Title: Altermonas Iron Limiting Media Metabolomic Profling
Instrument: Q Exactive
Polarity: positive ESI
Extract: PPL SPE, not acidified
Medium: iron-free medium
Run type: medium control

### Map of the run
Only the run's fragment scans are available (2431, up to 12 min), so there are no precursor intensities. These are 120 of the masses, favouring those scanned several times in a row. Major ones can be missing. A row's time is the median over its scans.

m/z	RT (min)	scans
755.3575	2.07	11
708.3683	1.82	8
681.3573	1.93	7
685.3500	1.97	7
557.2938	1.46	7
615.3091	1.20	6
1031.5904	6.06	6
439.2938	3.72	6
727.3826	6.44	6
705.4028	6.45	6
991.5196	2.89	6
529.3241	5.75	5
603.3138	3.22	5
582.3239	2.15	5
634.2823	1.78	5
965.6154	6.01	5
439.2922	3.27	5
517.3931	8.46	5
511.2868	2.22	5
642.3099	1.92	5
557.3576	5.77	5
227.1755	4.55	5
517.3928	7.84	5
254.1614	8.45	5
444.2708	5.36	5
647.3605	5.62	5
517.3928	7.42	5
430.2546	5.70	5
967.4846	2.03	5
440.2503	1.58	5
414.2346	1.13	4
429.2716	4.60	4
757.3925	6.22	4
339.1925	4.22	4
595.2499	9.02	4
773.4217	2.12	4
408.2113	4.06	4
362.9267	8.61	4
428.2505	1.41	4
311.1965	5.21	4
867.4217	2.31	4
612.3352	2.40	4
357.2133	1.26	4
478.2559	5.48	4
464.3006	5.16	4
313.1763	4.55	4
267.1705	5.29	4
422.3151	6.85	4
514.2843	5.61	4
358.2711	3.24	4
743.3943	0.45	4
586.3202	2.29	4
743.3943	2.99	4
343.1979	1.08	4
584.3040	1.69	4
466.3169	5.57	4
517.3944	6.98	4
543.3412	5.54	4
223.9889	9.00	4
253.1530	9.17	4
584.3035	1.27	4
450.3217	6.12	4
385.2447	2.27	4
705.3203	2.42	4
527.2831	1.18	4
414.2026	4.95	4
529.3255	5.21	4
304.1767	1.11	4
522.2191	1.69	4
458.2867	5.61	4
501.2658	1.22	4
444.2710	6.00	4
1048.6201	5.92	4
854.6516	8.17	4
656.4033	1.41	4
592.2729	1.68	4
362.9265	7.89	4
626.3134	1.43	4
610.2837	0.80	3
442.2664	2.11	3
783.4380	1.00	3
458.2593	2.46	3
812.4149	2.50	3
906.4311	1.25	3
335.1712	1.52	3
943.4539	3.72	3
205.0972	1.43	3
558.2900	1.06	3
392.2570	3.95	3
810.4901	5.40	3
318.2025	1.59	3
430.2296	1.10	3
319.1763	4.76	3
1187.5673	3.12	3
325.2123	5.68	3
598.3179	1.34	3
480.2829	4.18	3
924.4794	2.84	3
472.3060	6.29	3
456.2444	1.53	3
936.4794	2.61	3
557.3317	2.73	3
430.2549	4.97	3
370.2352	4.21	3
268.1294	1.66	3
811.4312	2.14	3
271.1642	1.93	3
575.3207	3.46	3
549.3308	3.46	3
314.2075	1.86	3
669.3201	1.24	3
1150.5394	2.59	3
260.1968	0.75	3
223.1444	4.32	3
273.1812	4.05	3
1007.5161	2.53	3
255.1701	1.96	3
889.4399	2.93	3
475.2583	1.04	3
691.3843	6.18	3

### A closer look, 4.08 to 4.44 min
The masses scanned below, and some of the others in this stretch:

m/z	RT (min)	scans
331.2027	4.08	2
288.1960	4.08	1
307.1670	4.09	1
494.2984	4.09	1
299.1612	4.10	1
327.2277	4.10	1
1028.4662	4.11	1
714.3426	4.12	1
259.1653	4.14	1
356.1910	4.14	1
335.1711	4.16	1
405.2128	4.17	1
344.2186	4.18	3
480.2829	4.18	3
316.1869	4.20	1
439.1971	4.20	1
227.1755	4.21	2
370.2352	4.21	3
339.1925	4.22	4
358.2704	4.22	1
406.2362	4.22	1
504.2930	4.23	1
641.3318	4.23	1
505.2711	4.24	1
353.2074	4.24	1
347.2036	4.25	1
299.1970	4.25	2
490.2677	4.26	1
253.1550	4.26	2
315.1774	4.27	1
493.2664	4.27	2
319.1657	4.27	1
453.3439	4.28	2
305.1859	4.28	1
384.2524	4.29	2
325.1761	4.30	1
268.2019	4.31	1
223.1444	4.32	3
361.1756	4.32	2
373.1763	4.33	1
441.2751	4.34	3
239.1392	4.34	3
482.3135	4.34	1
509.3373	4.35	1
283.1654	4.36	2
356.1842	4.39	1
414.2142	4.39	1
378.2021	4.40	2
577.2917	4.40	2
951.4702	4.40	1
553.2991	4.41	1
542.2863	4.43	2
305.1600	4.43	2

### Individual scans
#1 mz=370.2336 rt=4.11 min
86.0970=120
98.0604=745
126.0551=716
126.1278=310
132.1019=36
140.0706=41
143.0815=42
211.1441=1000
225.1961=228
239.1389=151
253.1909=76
Fragments: 239.1389 C12H19N2O3+, 225.1961 C13H25N2O+, 211.1441 C11H19N2O2+, 126.1278 C8H16N+, 126.0551 C6H8NO2+, 98.0604 C5H8NO+. Likely formula C18H31N3O5 ([M+H]+, ion C18H32N3O5+). Class: Carboxylic acids and derivatives.
Possible structures for C18H31N3O5 [M+H]+ (probability): CCC(C)C(NC(=O)C1CCCN1C=O)C(=O)NC(CC(C)C)C(=O)O (in silico) 6%; CCC(C)C(NC(=O)C(NC(=O)C1CCCN1C=O)C(C)CC)C(=O)O (in silico) 6%; something else 88%

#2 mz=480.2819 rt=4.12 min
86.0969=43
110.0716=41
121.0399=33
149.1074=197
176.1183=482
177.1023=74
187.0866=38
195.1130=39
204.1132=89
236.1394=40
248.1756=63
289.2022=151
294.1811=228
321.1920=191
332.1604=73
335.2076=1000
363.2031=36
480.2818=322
Ion formula probably C23H38N5O6+.

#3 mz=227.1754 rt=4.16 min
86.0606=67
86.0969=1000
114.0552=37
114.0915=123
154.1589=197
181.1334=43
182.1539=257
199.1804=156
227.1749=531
Neutral losses: CO to 199.1804, CH3NO to 182.1539. Tentatively Cyclo(L-leucyl-leucyl), CC(C)CC1NC(=O)C(CC(C)C)NC1=O or a related isomer (C12H22N2O2, [M+H]+). Class: Carboxylic acids and derivatives.
Possible structures for C12H22N2O2 [M+H]+ (probability): Cyclo(L-leucyl-leucyl), CC(C)CC1NC(=O)C(CC(C)C)NC1=O 49%; Cyclo-(Leu-Ile), CCC(C)C1N=C(O)C(CC(C)C)N=C1O 4%; something else 47%

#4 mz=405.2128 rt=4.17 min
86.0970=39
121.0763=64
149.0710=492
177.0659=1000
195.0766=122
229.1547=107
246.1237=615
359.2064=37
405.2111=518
Ranked ion formulas (unconfirmed): C20H29N4O5+ 0.68. If right, neutral C20H28N4O5, [M+H]+. Assuming C20H29N4O5+: fragments: 246.1237 C13H16N3O2+, 177.0659 C9H9N2O2+, 149.0710 C8H9N2O+.

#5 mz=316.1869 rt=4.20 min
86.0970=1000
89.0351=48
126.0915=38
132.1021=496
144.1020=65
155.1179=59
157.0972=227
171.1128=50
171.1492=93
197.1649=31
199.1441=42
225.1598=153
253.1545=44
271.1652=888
Ion formula probably C14H26N3O5+.

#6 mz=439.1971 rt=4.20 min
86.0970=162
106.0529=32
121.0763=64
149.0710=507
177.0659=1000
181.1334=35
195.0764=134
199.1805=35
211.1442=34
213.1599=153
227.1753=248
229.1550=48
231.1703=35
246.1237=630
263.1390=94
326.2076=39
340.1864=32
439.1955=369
Ranked ion formulas (unconfirmed): C23H27N4O5+ 0.67. If right, neutral C23H26N4O5, [M+H]+. Assuming C23H27N4O5+: fragments: 246.1237 C13H16N3O2+, 213.1599 C11H21N2O2+, 195.0764 C9H11N2O3+, 177.0659 C9H9N2O2+, 149.0710 C8H9N2O+, 86.0970 C5H12N+.

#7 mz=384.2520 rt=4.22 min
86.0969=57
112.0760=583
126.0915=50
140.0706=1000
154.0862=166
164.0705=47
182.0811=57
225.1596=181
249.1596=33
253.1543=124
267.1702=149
Low-mass fragments fit 154.0862 C8H12NO2+, 140.0706 C7H10NO2+, 112.0760 C6H10NO+, 86.0969 C5H12N+.

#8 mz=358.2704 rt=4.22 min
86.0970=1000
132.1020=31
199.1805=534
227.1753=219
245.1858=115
Likely formula C18H35N3O4 ([M+H]+, ion C18H36N3O4+).
Possible structures for C18H35N3O4 [M+H]+ (probability): Leu-leu-leu, CC(C)CC(N)C(=O)NC(CC(C)C)C(=O)NC(CC(C)C)C(=O)O 15%; Ile-Ile-Ile, CCC(C)C(N)C(=O)NC(C(=O)NC(C(=O)O)C(C)CC)C(C)CC 4%; something else 81%

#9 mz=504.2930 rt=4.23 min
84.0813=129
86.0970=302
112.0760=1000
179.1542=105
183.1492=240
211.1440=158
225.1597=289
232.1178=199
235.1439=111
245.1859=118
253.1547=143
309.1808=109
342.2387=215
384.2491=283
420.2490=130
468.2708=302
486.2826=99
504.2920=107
Fragments: 468.2708 C23H38N3O7+, 384.2491 C19H34N3O5+, 225.1597 C12H21N2O2+, 183.1492 C10H19N2O+, 112.0760 C6H10NO+, 86.0970 C5H12N+. Likely formula C23H41N3O9 ([M+H]+, ion C23H42N3O9+).

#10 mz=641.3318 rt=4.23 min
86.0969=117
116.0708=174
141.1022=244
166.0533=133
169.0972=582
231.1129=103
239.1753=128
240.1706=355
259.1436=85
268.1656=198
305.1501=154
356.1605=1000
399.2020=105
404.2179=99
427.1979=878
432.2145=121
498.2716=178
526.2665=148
Likely formula C32H44N6O8 ([M+H]+, ion C32H45N6O8+).

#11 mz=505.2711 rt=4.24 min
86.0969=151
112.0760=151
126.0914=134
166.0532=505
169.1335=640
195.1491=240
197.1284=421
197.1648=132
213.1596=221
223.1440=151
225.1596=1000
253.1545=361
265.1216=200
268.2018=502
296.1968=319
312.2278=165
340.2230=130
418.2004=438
Low-mass fragments fit 126.0914 C7H12NO+, 112.0760 C6H10NO+, 86.0969 C5H12N+. Commonly read as 86.0969 (leucine or isoleucine immonium), though other structures fit.

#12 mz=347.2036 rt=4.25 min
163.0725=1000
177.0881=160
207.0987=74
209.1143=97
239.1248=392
Assigned product ions: 177.0881 C7H9N6+, 163.0725 C6H7N6+. Tentatively COCNc1nc(N(COC)COC)nc(N(COC)COC)n1 (C13H26N6O5, [M+H]+). Class: Triazines.
Possible structures for C13H26N6O5 [M+H]+ (probability): COCNc1nc(N(COC)COC)nc(N(COC)COC)n1 69%; something else 31%

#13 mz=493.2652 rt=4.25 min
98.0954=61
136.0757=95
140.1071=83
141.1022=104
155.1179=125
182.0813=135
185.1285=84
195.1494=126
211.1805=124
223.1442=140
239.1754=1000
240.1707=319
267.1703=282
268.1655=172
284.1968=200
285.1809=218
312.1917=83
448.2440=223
Neutral losses: CH3NO to 448.2440. Assigned product ions: 448.2440 C23H34N3O6+, 267.1703 C14H23N2O3+, 240.1707 C12H22N3O2+, 239.1754 C13H23N2O2+. Likely formula C24H36N4O7 ([M+H]+, ion C24H37N4O7+).

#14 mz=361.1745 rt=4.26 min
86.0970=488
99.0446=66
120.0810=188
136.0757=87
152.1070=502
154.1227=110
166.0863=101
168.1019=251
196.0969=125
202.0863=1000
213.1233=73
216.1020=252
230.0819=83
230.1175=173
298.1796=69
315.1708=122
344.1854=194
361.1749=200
Likely formula C17H26N2O5 ([M+Na]+, ion C17H26N2NaO5+). This ion alone may not settle the call.

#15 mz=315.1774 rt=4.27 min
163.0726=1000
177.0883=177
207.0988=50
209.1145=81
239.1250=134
Unknown.

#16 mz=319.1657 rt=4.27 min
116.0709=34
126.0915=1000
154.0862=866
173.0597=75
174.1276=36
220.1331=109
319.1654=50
Likely formula C17H22N2O4 ([M+H]+, ion C17H23N2O4+). Class: Carboxylic acids and derivatives.

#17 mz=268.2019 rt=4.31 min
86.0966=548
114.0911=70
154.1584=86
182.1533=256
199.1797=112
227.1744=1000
Ion formula C14H26N3O2+; adduct and structure open. This ion alone may not settle the call.

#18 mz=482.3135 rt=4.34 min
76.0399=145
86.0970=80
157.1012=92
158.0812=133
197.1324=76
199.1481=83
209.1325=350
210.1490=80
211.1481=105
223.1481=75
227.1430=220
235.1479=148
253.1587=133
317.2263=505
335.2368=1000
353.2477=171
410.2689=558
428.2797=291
Low-mass fragments fit 158.0812 C7H12NO3+, 157.1012 C12H13+, 86.0970 C5H12N+, 76.0399 C2H6NO2+. Ranked ion formulas (unconfirmed): C26H44NO7+ 0.17. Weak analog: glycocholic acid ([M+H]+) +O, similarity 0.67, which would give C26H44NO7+.

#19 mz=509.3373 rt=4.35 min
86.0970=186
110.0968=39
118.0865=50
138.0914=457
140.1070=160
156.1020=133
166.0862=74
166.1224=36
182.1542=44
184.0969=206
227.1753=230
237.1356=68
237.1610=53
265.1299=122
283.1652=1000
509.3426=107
Ranked ion formulas (unconfirmed): C31H45N2O4+ 0.54. Assuming C31H45N2O4+: fragment formulas: 283.1652 C14H23N2O4+, 138.0914 C8H12NO+.

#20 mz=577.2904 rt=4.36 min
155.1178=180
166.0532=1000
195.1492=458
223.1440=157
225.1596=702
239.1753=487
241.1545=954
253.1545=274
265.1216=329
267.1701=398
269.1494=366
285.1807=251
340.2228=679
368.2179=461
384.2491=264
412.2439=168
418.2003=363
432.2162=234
Ion formula probably C28H41N4O9+. This ion alone may not settle the call.

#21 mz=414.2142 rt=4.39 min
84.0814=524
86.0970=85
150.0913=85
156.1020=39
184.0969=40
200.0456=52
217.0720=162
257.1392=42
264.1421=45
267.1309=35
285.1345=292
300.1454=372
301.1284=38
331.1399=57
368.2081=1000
Neutral losses: CH2O2 to 368.2081. Low-mass fragments fit 150.0913 C9H12NO+, 86.0970 C5H12N+, 84.0814 C5H10N+. Commonly read as 84.0814 (lysine or pipecolate immonium), though other structures fit.

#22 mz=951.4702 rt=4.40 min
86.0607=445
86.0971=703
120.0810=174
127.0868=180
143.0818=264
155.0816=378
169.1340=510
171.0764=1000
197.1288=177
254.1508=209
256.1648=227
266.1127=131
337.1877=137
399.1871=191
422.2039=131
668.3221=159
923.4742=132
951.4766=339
Neutral losses: CO to 923.4742. Low-mass fragments fit 171.0764 C7H11N2O3+, 169.1340 C9H17N2O+, 155.0816 C7H11N2O2+, 86.0971 C5H12N+, 86.0607 C4H8NO+. Commonly read as 86.0971 (leucine or isoleucine immonium), though other structures fit.

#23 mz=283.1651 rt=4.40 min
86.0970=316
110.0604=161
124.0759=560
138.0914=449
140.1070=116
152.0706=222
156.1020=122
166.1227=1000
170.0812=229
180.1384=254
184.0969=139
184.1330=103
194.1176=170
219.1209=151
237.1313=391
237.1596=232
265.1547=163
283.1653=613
Fragment formulas: 237.1596 C13H21N2O2+, 180.1384 C11H18NO+, 166.1227 C10H16NO+, 138.0914 C8H12NO+, 124.0759 C7H10NO+, 86.0970 C5H12N+. Ion formula C14H23N2O4+; adduct and structure open. Class: Carboxylic acids and derivatives.

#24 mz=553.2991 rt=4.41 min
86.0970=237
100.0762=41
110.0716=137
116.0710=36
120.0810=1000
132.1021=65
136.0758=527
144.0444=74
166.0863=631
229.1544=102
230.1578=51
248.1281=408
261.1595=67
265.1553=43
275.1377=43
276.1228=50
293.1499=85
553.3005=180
Low-mass fragments fit 136.0758 C8H10NO+, 132.1021 C6H14NO2+, 120.0810 C8H10N+, 86.0970 C5H12N+. Commonly read as 136.0758 (tyrosine immonium), 120.0810 (phenylalanine immonium), 86.0970 (leucine or isoleucine immonium), though other structures fit.

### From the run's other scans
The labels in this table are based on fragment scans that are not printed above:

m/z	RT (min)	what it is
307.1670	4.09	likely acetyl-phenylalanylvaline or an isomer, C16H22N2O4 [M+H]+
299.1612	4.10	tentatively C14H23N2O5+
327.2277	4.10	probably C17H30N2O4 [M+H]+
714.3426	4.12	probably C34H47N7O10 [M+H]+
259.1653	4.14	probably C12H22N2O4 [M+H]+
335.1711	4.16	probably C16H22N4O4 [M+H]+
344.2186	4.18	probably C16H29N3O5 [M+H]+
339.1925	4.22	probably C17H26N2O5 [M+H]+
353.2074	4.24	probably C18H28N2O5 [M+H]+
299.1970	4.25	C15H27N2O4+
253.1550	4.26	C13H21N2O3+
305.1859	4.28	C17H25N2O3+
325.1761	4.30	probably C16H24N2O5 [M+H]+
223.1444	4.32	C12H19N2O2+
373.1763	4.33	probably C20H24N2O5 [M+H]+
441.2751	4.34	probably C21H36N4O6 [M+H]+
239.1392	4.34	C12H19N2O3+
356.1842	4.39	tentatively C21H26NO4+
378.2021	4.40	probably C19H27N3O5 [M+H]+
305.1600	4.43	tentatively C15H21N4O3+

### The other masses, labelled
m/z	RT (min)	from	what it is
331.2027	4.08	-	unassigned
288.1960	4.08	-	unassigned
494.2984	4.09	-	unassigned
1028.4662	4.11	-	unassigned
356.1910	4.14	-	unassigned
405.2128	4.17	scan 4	unassigned
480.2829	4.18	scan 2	tentatively C23H38N5O6+
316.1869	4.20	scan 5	tentatively C14H26N3O5+
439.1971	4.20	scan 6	unassigned
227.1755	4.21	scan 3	tentatively Cyclo(L-leucyl-leucyl) or an isomer, C12H22N2O2 [M+H]+
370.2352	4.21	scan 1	probably C18H31N3O5 [M+H]+
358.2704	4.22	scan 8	probably C18H35N3O4 [M+H]+
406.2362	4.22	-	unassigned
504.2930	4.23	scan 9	probably C23H41N3O9 [M+H]+
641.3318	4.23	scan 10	probably C32H44N6O8 [M+H]+
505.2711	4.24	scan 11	unassigned
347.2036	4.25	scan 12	tentatively COCNc1nc(N(COC)COC)nc(N(COC)COC)n1, C13H26N6O5 [M+H]+, usually a lab contaminant
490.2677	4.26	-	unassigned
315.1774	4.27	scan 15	unassigned
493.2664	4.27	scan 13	probably C24H36N4O7 [M+H]+
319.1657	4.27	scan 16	probably C17H22N2O4 [M+H]+
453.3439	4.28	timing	probably [2M+H]+ of the molecule that gives 227.1755 (tentatively Cyclo(L-leucyl-leucyl) or an isomer)
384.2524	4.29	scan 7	unassigned
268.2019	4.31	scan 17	probably C14H26N3O2+
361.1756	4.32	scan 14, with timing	probably C17H26N2O5 [M+Na]+, though it may just be [M+H-NH3]+ of the molecule that gives 378.2021 (C19H27N3O5)
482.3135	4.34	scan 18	unassigned
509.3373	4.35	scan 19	unassigned
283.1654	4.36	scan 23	C14H23N2O4+
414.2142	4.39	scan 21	unassigned
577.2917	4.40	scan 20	tentatively C28H41N4O9+
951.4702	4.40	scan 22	unassigned
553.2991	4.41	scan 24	unassigned
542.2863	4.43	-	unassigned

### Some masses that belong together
- At 4.21 min, 2 masses probably come from one molecule, tentatively Cyclo(L-leucyl-leucyl) or an isomer (C12H22N2O2): 227.1755 [M+H]+ and 453.3439 [2M+H]+.